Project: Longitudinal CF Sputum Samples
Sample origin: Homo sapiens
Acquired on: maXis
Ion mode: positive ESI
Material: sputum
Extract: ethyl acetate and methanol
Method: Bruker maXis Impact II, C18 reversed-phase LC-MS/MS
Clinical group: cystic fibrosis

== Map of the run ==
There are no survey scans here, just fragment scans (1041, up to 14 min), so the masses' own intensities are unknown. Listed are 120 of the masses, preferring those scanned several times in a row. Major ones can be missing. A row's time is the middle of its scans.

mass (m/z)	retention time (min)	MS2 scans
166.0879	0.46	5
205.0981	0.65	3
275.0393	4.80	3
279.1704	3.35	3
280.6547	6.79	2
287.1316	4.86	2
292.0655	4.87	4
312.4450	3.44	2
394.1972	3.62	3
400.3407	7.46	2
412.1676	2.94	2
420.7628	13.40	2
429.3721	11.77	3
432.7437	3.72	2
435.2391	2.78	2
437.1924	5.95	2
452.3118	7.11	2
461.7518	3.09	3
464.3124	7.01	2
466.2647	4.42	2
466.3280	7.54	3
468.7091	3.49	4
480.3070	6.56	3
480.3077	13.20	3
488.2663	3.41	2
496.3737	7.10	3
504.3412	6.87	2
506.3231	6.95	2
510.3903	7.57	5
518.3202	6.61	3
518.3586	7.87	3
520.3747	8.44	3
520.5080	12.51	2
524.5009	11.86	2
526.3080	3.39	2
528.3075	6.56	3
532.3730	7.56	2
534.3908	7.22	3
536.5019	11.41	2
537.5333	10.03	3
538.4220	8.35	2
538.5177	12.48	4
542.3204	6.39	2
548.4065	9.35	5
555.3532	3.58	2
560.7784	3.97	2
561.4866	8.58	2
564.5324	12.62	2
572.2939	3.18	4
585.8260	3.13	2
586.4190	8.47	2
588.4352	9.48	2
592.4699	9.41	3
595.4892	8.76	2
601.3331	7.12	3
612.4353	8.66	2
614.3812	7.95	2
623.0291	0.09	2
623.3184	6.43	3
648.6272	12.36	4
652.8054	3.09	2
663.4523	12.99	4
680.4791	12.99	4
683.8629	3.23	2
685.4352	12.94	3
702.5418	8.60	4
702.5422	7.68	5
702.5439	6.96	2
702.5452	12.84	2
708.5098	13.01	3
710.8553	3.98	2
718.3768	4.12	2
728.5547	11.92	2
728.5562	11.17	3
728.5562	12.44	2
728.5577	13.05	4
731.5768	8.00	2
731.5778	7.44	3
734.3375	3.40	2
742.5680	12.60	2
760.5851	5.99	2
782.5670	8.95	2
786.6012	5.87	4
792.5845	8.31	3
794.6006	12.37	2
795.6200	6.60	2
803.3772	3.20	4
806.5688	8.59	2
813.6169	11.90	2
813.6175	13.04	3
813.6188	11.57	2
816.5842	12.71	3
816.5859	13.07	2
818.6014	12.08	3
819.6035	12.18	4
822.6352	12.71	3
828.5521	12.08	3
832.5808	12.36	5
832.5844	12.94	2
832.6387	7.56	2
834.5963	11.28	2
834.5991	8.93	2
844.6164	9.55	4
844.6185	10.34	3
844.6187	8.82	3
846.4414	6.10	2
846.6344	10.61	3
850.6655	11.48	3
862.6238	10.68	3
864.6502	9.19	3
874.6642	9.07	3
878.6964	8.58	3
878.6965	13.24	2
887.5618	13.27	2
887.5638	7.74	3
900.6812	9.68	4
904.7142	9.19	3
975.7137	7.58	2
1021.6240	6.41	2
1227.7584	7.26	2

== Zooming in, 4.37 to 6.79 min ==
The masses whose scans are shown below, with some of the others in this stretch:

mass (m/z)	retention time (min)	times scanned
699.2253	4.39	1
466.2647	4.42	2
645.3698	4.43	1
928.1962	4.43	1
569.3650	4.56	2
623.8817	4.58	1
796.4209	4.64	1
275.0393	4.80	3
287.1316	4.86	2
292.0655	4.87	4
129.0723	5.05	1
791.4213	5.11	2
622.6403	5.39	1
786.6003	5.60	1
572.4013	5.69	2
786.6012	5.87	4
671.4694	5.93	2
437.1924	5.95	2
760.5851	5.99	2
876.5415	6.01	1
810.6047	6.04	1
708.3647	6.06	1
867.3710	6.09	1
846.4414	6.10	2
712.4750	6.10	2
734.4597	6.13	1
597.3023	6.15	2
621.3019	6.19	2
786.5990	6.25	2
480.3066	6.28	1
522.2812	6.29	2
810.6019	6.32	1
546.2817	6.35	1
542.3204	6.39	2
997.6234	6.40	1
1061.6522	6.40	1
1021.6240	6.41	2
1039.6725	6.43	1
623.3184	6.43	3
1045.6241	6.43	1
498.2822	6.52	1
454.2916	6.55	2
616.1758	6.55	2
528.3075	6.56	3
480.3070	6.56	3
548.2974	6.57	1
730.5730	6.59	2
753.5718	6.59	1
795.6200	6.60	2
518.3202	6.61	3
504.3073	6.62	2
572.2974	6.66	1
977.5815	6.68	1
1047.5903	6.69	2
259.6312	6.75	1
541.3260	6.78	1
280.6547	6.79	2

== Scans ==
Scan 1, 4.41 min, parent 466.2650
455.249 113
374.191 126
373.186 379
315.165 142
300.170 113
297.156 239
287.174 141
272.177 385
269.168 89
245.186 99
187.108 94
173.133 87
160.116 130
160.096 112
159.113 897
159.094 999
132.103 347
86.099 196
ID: Low-mass fragments fit 173.133 C13H17+.

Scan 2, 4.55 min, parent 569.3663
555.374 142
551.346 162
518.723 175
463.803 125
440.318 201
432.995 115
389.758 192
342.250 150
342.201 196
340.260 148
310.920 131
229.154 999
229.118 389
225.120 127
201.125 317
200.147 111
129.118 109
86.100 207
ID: Ion formula probably C27H49N6O7+. A better scan would help confirm this. Estimated probability 0.80.
Fragment ions: m/z 225.120 C6H17N4O5+; m/z 229.118 C10H17N2O4+; m/z 229.154 C11H21N2O3+; m/z 340.260 C18H34N3O3+; m/z 342.201 C16H28N3O5+; m/z 342.250 C16H32N5O3+

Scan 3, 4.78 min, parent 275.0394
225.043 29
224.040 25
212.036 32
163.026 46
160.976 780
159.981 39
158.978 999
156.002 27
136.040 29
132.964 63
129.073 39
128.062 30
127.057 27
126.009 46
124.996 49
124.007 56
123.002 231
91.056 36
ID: Ion formula probably C16H13Cl2+. A better scan would help confirm this. Some main peaks are unassigned, so the spectrum may be mixed.

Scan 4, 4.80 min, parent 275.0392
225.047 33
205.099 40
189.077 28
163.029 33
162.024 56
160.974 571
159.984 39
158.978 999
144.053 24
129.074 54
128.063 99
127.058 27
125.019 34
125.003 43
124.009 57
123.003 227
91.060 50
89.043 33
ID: Ion formula probably C16H13Cl2+. A better scan would help confirm this. Some main peaks are unassigned, so the spectrum may be mixed.

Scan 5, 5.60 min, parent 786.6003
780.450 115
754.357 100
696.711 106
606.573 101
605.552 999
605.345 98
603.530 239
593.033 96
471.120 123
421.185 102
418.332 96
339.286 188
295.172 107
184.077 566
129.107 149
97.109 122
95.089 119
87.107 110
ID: Ion formula probably C44H85NO8P+. Estimated probability 0.75. Likely class: Glycerophospholipids.
Fragment ions: m/z 184.077 C12H10NO+; m/z 418.332 C26H44NO3+; m/z 605.552 C39H73O4+

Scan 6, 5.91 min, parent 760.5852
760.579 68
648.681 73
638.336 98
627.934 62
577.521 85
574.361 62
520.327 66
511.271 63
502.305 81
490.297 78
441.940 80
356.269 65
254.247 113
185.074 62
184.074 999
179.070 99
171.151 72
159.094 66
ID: Lipid: PC 34:1 (C42H82NO8P, [M+H]+).
Fragment ions: m/z 179.070 C10H11O3+; m/z 184.074 C5H15NO4P+; m/z 254.247 C16H32NO+; m/z 577.521 C37H69O4+; m/z 760.579 C42H83NO8P+ precursor

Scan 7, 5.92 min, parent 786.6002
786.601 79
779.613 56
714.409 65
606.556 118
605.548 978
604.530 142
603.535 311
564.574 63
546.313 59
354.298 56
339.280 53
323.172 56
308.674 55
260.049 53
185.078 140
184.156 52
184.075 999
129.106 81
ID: phosphatidylcholine; PC 36:2; C44H84NO8P; [M+H]+.
Fragment ions: m/z 184.075 C12H10NO+; m/z 564.574 C37H74NO2+; m/z 603.535 C39H71O4+; m/z 604.530 C38H70NO4+; m/z 605.548 C39H73O4+; m/z 606.556 C35H77NO4P+; m/z 786.601 C44H85NO8P+ precursor

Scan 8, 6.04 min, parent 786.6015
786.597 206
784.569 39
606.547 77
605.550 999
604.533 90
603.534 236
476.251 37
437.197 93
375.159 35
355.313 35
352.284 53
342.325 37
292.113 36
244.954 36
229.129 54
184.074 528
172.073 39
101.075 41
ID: PC 36:2, C44H84NO8P, [M+H]+; phosphatidylcholine by its class-specific fragments.
Fragment ions: m/z 184.074 C5H15NO4P+; m/z 352.284 C21H38NO3+; m/z 603.534 C39H71O4+; m/z 604.533 C38H70NO4+; m/z 605.550 C39H73O4+; m/z 606.547 C38H72NO4+; m/z 786.597 C44H85NO8P+ precursor

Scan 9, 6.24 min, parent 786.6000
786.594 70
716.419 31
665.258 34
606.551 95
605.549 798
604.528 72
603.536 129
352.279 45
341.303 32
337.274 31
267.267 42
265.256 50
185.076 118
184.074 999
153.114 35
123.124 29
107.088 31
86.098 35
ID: PC 36:2, C44H84NO8P, [M+H]+; phosphatidylcholine by its class-specific fragments. Only the total of carbons and double bonds is known.
Fragment ions: m/z 184.074 C5H15NO4P+; m/z 267.267 C18H35O+; m/z 603.536 C39H71O4+; m/z 604.528 C38H70NO4+; m/z 605.549 C39H73O4+; m/z 786.594 C44H85NO8P+ precursor

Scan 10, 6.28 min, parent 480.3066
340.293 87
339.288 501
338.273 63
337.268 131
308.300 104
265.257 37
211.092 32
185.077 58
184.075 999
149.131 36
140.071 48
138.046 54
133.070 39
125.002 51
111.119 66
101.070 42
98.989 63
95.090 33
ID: Composition C23H47NO7P+; not identified further.

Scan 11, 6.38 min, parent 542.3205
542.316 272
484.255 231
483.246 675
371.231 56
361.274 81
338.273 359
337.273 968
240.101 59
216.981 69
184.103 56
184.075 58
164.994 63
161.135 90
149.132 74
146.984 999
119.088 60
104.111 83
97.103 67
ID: C26H50NNaO7P+; most likely C26H50NO7P as [M+Na]+. No structure assigned. Estimated probability 0.95. Likely class: Glycerophospholipids.
Fragment ions: m/z 146.984 C4H4O4P+; m/z 149.132 C11H17+; m/z 184.075 C12H10NO+; m/z 337.273 C21H37O3+; m/z 361.274 C23H37O3+; m/z 371.231 C18H37NaO4P+; m/z 483.246 C23H41NaO7P+ loss of C3H9N; m/z 542.316 C26H50NNaO7P+ precursor

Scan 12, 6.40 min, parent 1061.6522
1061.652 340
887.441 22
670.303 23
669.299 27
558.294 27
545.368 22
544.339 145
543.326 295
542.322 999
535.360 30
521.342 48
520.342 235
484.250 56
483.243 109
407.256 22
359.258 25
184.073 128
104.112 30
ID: Comes out with scan 11, and together they fit one molecule, C26H50NO7P, as [M+Na]+ there and [2M+Na]+ here. That would make the ion C52H100N2NaO14P2+.

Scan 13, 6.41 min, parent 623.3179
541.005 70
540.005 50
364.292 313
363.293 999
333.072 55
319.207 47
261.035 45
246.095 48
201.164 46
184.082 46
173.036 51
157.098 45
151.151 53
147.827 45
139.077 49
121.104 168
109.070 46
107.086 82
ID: Ion formula probably C29H52O12P+. A better scan would help confirm this.

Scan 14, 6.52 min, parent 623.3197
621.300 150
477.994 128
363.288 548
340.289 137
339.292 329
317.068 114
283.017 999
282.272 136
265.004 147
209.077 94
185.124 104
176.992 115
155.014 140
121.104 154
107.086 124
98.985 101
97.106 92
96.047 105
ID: Tentatively the lipid LPI 20:3 (C29H51O12P, [M+H]+). A better scan would help confirm this. Estimated probability 0.52.
Fragment ions: m/z 107.086 C8H11+; m/z 283.017 C15H8O4P+; m/z 363.288 C23H39O3+

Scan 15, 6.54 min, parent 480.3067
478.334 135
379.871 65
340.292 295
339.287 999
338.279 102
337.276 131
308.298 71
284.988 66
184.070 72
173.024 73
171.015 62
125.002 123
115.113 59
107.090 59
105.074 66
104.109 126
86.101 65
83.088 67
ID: Composition C23H47NO7P+; not identified further.

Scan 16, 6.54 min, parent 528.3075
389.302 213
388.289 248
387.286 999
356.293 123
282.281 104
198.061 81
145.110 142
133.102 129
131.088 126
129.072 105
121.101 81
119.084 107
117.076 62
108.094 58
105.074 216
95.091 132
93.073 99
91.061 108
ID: lysophosphatidylethanolamine; LPE 22:5; C27H46NO7P; [M+H]+.
Fragment ions: m/z 121.101 C9H13+; m/z 133.102 C10H13+; m/z 356.293 C24H38NO+

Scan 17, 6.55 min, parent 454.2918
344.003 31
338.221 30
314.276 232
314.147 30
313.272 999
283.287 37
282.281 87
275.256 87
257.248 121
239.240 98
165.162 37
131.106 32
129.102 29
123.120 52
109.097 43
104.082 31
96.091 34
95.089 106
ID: Level 3: LPE 16:0 | C21H44NO7P | [M+H]+.
Fragment ions: m/z 257.248 C16H33O2+; m/z 275.256 C16H35O3+; m/z 282.281 C18H36NO+; m/z 313.272 C19H37O3+

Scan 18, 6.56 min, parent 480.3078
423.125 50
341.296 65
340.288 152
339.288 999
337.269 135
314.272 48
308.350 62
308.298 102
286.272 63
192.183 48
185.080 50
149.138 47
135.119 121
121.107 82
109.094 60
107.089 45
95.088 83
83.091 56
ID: LPE 18:1, C23H46NO7P, [M+H]+; lysophosphatidylethanolamine by its class-specific fragments. The chain is known only by its carbons and double bonds.
Fragment ions: m/z 185.080 C9H13O4+; m/z 339.288 C21H39O3+

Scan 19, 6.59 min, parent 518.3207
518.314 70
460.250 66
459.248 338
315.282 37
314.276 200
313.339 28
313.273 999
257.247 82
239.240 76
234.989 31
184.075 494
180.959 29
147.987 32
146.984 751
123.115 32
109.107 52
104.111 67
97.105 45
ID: Tentatively the lipid LPC 16:0 (C24H50NO7P, [M+Na]+). Estimated probability 0.68.
Fragment ions: m/z 146.984 C4H4O4P+; m/z 184.075 C12H10NO+; m/z 257.247 C16H33O2+; m/z 313.273 C19H37O3+; m/z 459.248 C21H41NaO7P+ loss of C3H9N

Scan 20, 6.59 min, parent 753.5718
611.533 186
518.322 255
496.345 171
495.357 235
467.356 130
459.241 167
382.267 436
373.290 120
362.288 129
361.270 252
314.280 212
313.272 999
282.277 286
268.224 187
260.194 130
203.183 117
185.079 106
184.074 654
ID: Tentatively the lipid PS O-33:0 (C39H78NO9P, [M+NH4]+). Estimated probability 0.58.
Fragment ions: m/z 184.074 C5H15NO4P+; m/z 313.272 C19H37O3+; m/z 361.270 C18H37N2O5+; m/z 362.288 C19H40NO5+; m/z 373.290 C28H37+; m/z 495.357 C24H52N2O6P+; m/z 611.533 C36H71N2O5+

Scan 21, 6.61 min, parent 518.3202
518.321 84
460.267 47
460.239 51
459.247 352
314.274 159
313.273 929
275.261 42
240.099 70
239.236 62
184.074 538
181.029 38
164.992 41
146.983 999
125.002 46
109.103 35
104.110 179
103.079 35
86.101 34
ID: Tentatively the lipid LPC 16:0 (C24H50NO7P, [M+Na]+). Estimated probability 0.69.
Fragment ions: m/z 146.983 C4H4O4P+; m/z 164.992 C2H7NaO5P+; m/z 239.236 C16H31O+; m/z 313.273 C19H37O3+; m/z 459.247 C21H41NaO7P+ loss of C3H9N; m/z 518.321 C24H50NNaO7P+ precursor

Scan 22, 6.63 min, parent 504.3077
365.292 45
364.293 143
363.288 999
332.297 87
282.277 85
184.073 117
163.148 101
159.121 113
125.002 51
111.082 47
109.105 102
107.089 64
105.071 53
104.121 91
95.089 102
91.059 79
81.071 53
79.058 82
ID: Composition C25H47NO7P+; not identified further. Estimated probability 0.99. Likely class: Glycerophospholipids.
Fragment ions: m/z 163.148 C12H19+; m/z 184.073 C5H15NO4P+; m/z 363.288 C23H39O3+

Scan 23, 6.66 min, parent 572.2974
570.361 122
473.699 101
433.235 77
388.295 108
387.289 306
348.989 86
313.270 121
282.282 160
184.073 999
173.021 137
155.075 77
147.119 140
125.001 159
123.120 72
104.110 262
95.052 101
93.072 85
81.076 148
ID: Ion formula probably C28H47NO9P+. Estimated probability 0.79.
Fragment ions: m/z 125.001 C2H6O4P+; m/z 173.021 C3H10O6P+; m/z 184.073 C5H15NO4P+; m/z 387.289 C25H39O3+; m/z 433.235 C21H38O7P+

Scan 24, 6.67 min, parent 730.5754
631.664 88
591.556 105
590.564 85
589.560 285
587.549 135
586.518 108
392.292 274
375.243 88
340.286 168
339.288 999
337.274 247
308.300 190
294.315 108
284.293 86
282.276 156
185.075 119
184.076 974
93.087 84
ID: Ion formula probably C41H81NO7P+. Estimated probability 0.90. Likely class: Glycerophospholipids.
Fragment ions: m/z 184.076 C12H10NO+; m/z 284.293 C18H38NO+; m/z 294.315 C20H40N+; m/z 337.274 C21H37O3+; m/z 339.288 C21H39O3+; m/z 340.286 C20H38NO3+; m/z 392.292 C20H43NO4P+; m/z 586.518 C38H68NO3+

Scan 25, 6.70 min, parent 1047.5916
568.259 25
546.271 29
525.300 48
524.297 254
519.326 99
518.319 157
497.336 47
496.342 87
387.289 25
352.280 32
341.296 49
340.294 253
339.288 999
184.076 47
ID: Ion formula probably C48H93N2O18P2+. Estimated probability 0.51.
Fragment ions: m/z 184.076 C12H10NO+; m/z 339.288 C21H39O3+

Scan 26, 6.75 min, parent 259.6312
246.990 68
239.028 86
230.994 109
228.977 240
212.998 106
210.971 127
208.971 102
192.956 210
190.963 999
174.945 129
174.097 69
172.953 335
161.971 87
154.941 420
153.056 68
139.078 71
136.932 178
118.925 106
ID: Likely inorganic or metal-containing ion. Estimated probability 0.80.

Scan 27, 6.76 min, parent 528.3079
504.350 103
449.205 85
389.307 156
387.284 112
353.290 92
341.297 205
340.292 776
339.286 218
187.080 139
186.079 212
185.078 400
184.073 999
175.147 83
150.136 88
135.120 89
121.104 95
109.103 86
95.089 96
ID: Ion formula probably C27H47NO7P+. A better scan would help confirm this.

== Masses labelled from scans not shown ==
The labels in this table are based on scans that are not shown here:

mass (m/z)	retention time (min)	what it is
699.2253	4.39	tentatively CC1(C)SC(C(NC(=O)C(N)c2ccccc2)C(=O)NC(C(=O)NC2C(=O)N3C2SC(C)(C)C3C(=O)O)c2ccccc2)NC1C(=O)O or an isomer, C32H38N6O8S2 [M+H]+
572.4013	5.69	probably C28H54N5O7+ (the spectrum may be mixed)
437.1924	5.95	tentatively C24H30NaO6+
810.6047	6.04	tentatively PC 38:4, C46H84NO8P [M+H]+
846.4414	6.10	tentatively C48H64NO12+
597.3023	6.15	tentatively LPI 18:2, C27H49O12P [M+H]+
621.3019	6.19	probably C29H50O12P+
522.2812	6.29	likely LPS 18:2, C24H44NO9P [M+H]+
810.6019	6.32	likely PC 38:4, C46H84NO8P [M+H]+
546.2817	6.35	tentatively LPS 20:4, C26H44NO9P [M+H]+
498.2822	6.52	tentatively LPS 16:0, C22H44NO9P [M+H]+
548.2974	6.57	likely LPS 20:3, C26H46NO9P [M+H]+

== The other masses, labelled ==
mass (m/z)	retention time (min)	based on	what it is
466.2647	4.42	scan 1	unlabelled
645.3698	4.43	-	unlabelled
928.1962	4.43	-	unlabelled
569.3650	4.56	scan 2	tentatively C27H49N6O7+
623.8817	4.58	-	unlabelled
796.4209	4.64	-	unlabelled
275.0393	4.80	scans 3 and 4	tentatively C16H13Cl2+ (the spectrum may be mixed)
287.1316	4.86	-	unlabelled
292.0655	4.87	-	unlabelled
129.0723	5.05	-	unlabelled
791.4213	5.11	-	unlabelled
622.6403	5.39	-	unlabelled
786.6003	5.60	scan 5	tentatively C44H85NO8P+
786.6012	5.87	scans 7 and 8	PC 36:2, C44H84NO8P [M+H]+
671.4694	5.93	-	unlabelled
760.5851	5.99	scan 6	PC 34:1, C42H82NO8P [M+H]+
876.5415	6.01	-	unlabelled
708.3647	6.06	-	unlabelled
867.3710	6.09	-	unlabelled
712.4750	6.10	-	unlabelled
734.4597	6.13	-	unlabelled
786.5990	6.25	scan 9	PC 36:2, C44H84NO8P [M+H]+
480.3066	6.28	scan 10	probably C23H47NO7P+
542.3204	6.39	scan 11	probably C26H50NO7P [M+Na]+
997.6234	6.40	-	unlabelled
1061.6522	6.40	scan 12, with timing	probably [2M+Na]+ of the molecule that gives 542.3204 (C26H50NO7P)
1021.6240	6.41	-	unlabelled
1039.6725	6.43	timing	probably [2M+H]+ of the molecule that gives 542.3204 (C26H50NO7P)
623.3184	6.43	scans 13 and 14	tentatively LPI 20:3, C29H51O12P [M+H]+
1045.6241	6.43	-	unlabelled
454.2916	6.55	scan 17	LPE 16:0, C21H44NO7P [M+H]+
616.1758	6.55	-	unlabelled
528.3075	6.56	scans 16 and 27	LPE 22:5, C27H46NO7P [M+H]+
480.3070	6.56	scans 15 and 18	LPE 18:1, C23H46NO7P [M+H]+
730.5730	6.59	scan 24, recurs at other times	tentatively C41H81NO7P+ (perhaps background, or a peak's tail)
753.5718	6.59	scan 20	tentatively PS O-33:0, C39H78NO9P [M+NH4]+
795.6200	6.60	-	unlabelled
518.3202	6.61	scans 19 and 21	tentatively LPC 16:0, C24H50NO7P [M+Na]+
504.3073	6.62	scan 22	C25H47NO7P+
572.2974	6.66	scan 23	tentatively C28H47NO9P+
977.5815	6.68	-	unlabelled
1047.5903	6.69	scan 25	tentatively C48H93N2O18P2+
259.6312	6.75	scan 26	probably an inorganic or metal-containing ion
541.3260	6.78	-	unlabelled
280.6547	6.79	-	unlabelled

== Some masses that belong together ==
- At 6.39 min, 3 masses probably come from one molecule, C26H50NO7P: 542.3204 [M+Na]+, 1039.6725 [2M+H]+ and 1061.6522 [2M+Na]+.